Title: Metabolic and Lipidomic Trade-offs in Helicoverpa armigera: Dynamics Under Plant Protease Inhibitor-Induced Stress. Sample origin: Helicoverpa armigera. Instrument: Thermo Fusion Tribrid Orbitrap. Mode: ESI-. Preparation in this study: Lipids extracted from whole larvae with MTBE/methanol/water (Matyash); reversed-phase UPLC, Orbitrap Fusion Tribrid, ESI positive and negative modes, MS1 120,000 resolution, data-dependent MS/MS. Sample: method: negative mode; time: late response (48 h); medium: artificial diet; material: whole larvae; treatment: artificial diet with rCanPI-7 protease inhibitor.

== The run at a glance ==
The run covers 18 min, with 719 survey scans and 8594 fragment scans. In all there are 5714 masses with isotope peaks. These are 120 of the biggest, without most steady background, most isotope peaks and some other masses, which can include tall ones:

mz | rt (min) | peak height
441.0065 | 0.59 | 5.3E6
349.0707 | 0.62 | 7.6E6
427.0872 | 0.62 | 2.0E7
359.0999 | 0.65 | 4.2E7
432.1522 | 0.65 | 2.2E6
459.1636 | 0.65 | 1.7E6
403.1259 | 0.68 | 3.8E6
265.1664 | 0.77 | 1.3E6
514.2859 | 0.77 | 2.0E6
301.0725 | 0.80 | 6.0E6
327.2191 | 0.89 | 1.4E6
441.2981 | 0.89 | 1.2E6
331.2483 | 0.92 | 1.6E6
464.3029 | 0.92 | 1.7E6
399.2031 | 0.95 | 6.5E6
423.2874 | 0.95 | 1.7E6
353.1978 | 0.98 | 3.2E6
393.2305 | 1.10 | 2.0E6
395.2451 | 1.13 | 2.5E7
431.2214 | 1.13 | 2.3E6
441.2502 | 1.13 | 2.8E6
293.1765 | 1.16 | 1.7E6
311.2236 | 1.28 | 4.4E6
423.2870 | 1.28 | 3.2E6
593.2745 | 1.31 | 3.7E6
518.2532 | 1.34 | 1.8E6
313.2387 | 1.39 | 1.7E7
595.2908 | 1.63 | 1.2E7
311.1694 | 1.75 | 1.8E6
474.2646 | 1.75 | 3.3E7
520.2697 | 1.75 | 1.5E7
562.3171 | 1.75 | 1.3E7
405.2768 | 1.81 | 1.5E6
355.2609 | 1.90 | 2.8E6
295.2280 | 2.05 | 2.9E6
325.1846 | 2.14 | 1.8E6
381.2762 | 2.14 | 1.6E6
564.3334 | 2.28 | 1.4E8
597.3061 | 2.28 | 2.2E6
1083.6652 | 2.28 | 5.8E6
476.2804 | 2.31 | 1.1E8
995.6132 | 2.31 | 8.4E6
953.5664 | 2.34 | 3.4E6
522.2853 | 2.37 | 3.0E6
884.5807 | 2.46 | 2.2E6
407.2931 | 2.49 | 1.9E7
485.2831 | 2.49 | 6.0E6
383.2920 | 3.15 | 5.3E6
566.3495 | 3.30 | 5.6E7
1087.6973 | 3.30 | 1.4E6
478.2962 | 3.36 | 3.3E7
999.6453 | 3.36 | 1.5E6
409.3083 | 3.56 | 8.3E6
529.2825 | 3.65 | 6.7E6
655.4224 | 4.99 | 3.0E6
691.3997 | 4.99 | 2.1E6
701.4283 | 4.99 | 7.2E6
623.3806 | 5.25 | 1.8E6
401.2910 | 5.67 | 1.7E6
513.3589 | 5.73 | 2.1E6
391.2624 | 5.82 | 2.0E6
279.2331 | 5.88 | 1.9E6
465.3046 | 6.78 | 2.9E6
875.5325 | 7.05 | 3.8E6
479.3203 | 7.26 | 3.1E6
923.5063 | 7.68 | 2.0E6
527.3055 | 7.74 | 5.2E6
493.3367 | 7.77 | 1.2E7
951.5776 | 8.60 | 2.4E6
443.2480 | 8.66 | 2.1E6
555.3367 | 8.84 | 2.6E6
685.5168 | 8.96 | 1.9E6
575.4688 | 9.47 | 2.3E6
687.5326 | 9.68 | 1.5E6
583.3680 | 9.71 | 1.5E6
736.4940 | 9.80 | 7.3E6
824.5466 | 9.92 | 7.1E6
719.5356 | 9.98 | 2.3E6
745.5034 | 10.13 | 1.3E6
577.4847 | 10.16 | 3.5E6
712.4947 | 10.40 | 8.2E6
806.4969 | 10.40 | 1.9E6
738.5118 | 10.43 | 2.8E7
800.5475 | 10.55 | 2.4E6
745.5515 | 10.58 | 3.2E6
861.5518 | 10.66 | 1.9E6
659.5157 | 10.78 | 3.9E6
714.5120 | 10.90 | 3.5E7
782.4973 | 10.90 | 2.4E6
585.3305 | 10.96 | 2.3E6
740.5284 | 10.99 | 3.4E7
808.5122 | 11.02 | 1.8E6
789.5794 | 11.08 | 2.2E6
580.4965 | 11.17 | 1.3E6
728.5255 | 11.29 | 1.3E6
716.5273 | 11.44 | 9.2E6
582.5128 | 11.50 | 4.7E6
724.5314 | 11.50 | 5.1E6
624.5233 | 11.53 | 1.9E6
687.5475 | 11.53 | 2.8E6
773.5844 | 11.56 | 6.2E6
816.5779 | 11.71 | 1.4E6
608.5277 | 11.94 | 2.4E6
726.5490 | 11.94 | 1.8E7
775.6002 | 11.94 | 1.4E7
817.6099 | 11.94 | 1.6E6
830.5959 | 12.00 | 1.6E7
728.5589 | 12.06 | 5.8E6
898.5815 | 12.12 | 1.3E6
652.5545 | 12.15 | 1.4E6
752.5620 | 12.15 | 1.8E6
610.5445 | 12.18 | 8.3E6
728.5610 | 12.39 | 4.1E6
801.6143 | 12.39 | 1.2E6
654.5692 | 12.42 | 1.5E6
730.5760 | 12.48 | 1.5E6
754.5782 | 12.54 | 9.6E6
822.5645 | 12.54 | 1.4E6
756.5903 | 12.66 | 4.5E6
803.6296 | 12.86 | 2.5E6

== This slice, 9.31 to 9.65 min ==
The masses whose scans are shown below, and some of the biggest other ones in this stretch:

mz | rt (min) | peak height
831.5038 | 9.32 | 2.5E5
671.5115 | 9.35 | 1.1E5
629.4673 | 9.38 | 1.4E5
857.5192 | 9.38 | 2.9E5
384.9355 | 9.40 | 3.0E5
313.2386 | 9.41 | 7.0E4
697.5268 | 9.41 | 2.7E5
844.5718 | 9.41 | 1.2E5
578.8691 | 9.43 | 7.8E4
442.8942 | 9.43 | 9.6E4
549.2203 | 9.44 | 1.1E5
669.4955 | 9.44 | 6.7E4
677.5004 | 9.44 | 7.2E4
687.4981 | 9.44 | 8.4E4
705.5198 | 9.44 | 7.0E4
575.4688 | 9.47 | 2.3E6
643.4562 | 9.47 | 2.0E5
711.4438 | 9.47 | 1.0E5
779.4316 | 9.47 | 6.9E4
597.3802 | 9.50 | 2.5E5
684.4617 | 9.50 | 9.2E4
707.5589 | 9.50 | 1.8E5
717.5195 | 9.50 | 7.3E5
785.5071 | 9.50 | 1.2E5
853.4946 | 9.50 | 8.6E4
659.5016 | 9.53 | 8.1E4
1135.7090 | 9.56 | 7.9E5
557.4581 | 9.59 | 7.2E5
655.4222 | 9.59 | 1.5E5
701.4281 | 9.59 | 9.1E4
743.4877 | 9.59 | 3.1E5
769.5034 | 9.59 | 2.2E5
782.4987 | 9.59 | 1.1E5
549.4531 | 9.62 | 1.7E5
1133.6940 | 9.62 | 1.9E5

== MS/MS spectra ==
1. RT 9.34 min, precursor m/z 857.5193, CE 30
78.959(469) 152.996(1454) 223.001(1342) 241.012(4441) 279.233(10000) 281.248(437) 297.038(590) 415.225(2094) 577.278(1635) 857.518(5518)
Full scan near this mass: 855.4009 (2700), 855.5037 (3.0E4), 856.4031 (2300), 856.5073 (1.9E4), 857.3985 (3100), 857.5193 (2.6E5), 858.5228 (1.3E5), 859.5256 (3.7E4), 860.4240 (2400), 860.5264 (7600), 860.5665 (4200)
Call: Fragments are those of a phosphatidylinositol. Mass fits PI 18:2_18:2, C45H79O13P, as [M-H]-.
Peak assignments: m/z 78.959 O3P-; m/z 152.996 C3H6O5P-; m/z 223.001 C6H8O7P-; m/z 241.012 C6H10O8P-; m/z 279.233 C18H31O2-; m/z 281.248 C18H33O2-; m/z 297.038 C9H14O9P-; m/z 577.278 C27H46O11P-; m/z 857.518 C45H78O13P- precursor

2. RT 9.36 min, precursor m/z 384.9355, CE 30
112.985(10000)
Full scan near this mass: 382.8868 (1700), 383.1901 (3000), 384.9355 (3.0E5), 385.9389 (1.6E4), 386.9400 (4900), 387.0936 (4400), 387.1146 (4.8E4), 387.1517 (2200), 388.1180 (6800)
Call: Probably not a sample metabolite as such: salt cluster ion, C6O6F9Na2-.

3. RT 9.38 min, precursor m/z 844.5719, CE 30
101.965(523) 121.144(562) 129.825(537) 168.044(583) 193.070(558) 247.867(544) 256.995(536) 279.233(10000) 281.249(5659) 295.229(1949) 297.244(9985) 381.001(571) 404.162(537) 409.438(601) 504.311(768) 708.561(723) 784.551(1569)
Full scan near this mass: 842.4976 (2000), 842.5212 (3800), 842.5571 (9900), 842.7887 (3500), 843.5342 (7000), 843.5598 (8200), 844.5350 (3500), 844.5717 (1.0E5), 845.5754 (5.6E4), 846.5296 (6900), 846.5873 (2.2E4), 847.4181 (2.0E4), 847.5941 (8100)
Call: Likely the lipid PC 36:3;O (C44H82NO9P, [M+HCOO]-).
Peak assignments: m/z 168.044 C4H11NO4P-; m/z 279.233 C18H31O2-; m/z 281.249 C18H33O2-; m/z 295.229 C18H31O3-; m/z 297.244 C18H33O3-; m/z 404.162 C21H27NO5P-; m/z 504.311 C25H47NO7P-; m/z 784.551 C43H79NO9P- loss of C2H4O2

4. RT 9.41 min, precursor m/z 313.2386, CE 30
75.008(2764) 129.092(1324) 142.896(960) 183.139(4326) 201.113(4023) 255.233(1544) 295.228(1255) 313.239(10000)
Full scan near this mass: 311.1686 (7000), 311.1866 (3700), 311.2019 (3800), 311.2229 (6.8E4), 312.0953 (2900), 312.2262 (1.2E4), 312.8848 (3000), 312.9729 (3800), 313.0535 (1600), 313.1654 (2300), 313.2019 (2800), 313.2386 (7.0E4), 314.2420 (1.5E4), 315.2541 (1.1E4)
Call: Ion formula C18H33O4-; adduct and structure open.
Peak assignments: m/z 75.008 C2H3O3-; m/z 129.092 C7H13O2-; m/z 183.139 C11H19O2-; m/z 201.113 C10H17O4-; m/z 255.233 C16H31O2- loss of C2H2O2; m/z 295.228 C18H31O3- loss of H2O; m/z 313.239 C18H33O4- precursor

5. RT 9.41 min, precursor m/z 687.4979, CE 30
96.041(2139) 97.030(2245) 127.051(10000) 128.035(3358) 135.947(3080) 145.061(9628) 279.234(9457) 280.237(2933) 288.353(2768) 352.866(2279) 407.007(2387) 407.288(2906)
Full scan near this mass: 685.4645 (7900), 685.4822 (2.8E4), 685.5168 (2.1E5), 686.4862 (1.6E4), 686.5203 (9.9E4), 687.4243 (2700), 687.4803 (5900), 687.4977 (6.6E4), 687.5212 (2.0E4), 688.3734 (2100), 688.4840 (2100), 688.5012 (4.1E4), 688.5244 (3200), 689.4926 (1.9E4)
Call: Not annotated.

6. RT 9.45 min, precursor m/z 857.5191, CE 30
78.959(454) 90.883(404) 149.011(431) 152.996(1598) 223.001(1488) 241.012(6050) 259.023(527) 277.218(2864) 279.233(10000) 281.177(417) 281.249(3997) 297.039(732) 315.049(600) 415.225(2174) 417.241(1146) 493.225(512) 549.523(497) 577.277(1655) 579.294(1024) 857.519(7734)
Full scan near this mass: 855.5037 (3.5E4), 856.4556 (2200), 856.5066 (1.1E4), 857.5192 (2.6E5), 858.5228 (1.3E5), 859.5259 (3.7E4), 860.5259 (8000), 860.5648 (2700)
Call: PI 18:2_18:2, C45H79O13P, [M-H]-; phosphatidylinositol by its class-specific fragments. Double-bond positions are not determined.
Peak assignments: m/z 78.959 O3P-; m/z 152.996 C3H6O5P-; m/z 223.001 C6H8O7P-; m/z 241.012 C6H10O8P-; m/z 259.023 C6H12O9P-; m/z 277.218 C18H29O2-; m/z 279.233 C18H31O2-; m/z 281.177 C16H25O4-; m/z 281.249 C18H33O2-; m/z 315.049 C9H16O10P-; m/z 415.225 C21H36O6P-; m/z 417.241 C21H38O6P-; m/z 549.523 C36H69O3-; m/z 577.277 C27H46O11P-; m/z 579.294 C27H48O11P-; m/z 857.519 C45H78O13P- precursor

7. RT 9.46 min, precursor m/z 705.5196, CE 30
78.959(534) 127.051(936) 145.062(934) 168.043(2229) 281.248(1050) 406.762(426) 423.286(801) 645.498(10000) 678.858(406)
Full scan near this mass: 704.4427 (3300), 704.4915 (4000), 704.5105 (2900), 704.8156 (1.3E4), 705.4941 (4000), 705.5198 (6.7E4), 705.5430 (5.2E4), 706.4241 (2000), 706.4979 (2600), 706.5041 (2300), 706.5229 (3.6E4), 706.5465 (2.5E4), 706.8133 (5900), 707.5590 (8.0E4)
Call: [M+HCOO]- of SM 31:1;O2, C36H73N2O6P (rule-based lipid annotation). Sum composition; the individual chains are not resolved.
Peak assignments: m/z 78.959 O3P-; m/z 127.051 C5H7N2O2-; m/z 145.062 C5H9N2O3-; m/z 168.043 C4H11NO4P-; m/z 281.248 C18H33O2-; m/z 423.286 C21H44O6P-; m/z 645.498 C35H70N2O6P- loss of C2H4O2

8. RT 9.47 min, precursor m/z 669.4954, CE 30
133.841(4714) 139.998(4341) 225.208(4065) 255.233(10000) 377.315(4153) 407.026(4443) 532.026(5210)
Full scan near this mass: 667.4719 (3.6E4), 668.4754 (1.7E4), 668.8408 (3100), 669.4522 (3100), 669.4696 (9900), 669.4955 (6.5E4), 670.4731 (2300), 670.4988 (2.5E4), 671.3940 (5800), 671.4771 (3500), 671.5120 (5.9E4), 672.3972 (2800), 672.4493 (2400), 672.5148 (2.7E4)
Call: Best ion formula, uncertain: C38H69O9-. A better scan would help confirm this. Much of the strong signal is not assigned to this ion.

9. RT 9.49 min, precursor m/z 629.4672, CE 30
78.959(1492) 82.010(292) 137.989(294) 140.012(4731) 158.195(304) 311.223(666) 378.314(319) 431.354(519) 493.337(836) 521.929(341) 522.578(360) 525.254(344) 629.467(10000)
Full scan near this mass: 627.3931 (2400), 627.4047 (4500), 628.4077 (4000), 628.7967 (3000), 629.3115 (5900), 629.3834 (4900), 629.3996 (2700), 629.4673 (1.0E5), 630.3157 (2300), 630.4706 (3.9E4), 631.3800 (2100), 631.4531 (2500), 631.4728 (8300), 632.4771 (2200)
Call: Likely formula C34H67N2O6P ([M-H]-, ion C34H66N2O6P-). Likely class: Organic phosphoric acids and derivatives.
Peak assignments: m/z 78.959 O3P-; m/z 140.012 C2H7NO4P-; m/z 378.314 C20H45NO3P-; m/z 431.354 C28H47O3-; m/z 629.467 C34H66N2O6P- precursor

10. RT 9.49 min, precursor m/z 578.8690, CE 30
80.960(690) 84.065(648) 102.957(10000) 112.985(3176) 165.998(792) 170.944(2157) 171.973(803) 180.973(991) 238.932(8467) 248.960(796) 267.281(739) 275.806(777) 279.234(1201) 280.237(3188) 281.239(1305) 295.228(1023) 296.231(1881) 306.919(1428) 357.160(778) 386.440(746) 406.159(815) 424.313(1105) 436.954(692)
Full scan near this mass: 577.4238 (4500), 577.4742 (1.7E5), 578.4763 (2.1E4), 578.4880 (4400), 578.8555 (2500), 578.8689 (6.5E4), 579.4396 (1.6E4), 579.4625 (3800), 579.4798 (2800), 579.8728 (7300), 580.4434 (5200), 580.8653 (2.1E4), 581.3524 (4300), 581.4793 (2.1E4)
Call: Probably not a sample metabolite as such: salt cluster ion, C8H8O16ClNa8-.

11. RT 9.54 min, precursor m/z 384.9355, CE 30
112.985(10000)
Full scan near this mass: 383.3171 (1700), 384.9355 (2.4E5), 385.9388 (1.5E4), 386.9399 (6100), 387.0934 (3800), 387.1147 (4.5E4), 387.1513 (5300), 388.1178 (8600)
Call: Probably not a sample metabolite as such: salt cluster ion, C6O6F9Na2-.

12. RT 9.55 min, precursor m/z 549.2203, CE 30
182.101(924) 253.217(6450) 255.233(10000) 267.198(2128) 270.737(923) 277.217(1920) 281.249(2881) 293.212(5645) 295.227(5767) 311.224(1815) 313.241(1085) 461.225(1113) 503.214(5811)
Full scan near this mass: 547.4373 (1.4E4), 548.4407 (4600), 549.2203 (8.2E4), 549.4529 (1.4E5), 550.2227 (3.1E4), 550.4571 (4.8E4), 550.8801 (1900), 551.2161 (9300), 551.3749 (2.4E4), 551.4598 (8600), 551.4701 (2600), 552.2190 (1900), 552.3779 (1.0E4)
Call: Precursor loses CH2O2 to 503.214. Candidate ion formulas, none certain: C24H37O14- 0.86. Under C24H37O14-: peaks explained: 503.214 C23H35O12-, 313.241 C18H33O4-, 311.224 C18H31O4-, 295.227 C18H31O3-, 293.212 C18H29O3-, 281.249 C18H33O2-, 277.217 C18H29O2-, 267.198 C16H27O3-, 255.233 C16H31O2-, 253.217 C16H29O2-. The spectrum may be mixed.

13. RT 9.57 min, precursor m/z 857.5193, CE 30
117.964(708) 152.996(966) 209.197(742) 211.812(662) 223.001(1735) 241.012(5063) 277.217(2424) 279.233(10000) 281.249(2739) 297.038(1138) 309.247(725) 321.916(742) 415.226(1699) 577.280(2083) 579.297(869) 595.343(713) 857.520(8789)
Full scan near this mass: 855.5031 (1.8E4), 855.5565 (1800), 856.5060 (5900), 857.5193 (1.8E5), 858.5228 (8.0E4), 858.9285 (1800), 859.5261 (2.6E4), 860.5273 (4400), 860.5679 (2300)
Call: Level 3: PI 18:2_18:2 | C45H79O13P | [M-H]-.
Peak assignments: m/z 152.996 C3H6O5P-; m/z 223.001 C6H8O7P-; m/z 241.012 C6H10O8P-; m/z 277.217 C18H29O2-; m/z 279.233 C18H31O2-; m/z 281.249 C18H33O2-; m/z 297.038 C9H14O9P-; m/z 577.280 C27H46O11P-; m/z 579.297 C27H48O11P-; m/z 857.520 C45H78O13P- precursor

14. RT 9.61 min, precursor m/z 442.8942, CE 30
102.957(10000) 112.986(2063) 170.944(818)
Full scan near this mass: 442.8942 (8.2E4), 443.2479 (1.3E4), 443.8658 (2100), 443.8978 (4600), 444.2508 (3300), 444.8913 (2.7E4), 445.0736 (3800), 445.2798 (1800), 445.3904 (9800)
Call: Likely inorganic or metal-containing ion.

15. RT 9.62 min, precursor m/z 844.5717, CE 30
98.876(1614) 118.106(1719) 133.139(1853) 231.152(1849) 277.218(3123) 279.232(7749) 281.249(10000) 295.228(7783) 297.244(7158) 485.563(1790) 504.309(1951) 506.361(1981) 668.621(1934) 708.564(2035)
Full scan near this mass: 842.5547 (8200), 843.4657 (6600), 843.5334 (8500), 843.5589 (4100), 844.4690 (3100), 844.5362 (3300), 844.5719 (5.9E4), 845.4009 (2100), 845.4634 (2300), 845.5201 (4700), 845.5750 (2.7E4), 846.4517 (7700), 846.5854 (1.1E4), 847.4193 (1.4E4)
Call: Likely the lipid PC 36:3;O (C44H82NO9P, [M+HCOO]-).
Peak assignments: m/z 277.218 C18H29O2-; m/z 279.232 C18H31O2-; m/z 281.249 C18H33O2-; m/z 295.228 C18H31O3-; m/z 297.244 C18H33O3-; m/z 504.309 C25H47NO7P-; m/z 506.361 C26H53NO6P-

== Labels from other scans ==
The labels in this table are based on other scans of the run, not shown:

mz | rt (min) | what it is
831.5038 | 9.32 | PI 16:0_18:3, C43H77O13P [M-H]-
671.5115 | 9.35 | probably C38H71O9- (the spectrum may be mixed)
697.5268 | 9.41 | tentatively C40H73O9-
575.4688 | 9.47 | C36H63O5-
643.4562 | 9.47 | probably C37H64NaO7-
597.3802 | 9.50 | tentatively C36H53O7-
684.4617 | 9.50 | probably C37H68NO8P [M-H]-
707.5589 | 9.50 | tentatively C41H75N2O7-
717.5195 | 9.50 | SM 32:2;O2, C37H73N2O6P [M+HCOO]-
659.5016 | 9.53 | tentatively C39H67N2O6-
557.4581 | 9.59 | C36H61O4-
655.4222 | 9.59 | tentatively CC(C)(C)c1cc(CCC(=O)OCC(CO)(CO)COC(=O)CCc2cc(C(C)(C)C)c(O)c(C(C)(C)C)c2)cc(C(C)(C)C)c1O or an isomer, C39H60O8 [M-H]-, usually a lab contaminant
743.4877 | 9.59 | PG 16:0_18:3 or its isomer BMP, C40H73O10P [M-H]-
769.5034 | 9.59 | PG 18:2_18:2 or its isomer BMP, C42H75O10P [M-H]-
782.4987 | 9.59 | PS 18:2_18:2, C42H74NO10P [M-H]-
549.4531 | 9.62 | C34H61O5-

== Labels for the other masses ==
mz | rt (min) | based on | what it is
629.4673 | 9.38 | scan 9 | probably C34H67N2O6P [M-H]-
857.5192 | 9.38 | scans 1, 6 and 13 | PI 18:2_18:2, C45H79O13P [M-H]-
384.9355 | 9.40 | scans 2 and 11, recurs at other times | probably a salt cluster ion (perhaps background, or a peak's tail)
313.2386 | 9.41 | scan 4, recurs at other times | C18H33O4- (perhaps background, or a peak's tail)
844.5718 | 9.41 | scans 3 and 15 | likely PC 36:3;O, C44H82NO9P [M+HCOO]-
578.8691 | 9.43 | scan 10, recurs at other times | probably a salt cluster ion (perhaps background, or a peak's tail)
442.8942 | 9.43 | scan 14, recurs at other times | probably an inorganic or metal-containing ion (perhaps background, or a peak's tail)
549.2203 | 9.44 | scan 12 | unknown
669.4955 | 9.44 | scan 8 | tentatively C38H69O9- (the spectrum may be mixed)
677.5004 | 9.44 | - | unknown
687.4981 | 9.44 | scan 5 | unknown
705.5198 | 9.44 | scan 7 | SM 31:1;O2, C36H73N2O6P [M+HCOO]-
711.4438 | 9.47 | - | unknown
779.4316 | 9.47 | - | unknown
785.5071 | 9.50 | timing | probably [M+HCOO+HCOONa]- of the molecule that gives 717.5195 (SM 32:2;O2)
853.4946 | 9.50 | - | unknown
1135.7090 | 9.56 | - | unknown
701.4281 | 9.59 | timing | probably [M+HCOO]- of the molecule that gives 655.4222 (C39H60O8), usually a lab contaminant
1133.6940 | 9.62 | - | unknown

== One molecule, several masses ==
- At 9.50 min, 2 masses probably come from one molecule, SM 32:2;O2 (C37H73N2O6P): 717.5195 [M+HCOO]- and 785.5071 [M+HCOO+HCOONa]-.
- At 9.59 min, 2 masses probably come from one molecule, tentatively CC(C)(C)c1cc(CCC(=O)OCC(CO)(CO)COC(=O)CCc2cc(C(C)(C)C)c(O)c(C(C)(C)C)c2)cc(C(C)(C)C)c1O or an isomer (C39H60O8), usually a lab contaminant: 655.4222 [M-H]- and 701.4281 [M+HCOO]-.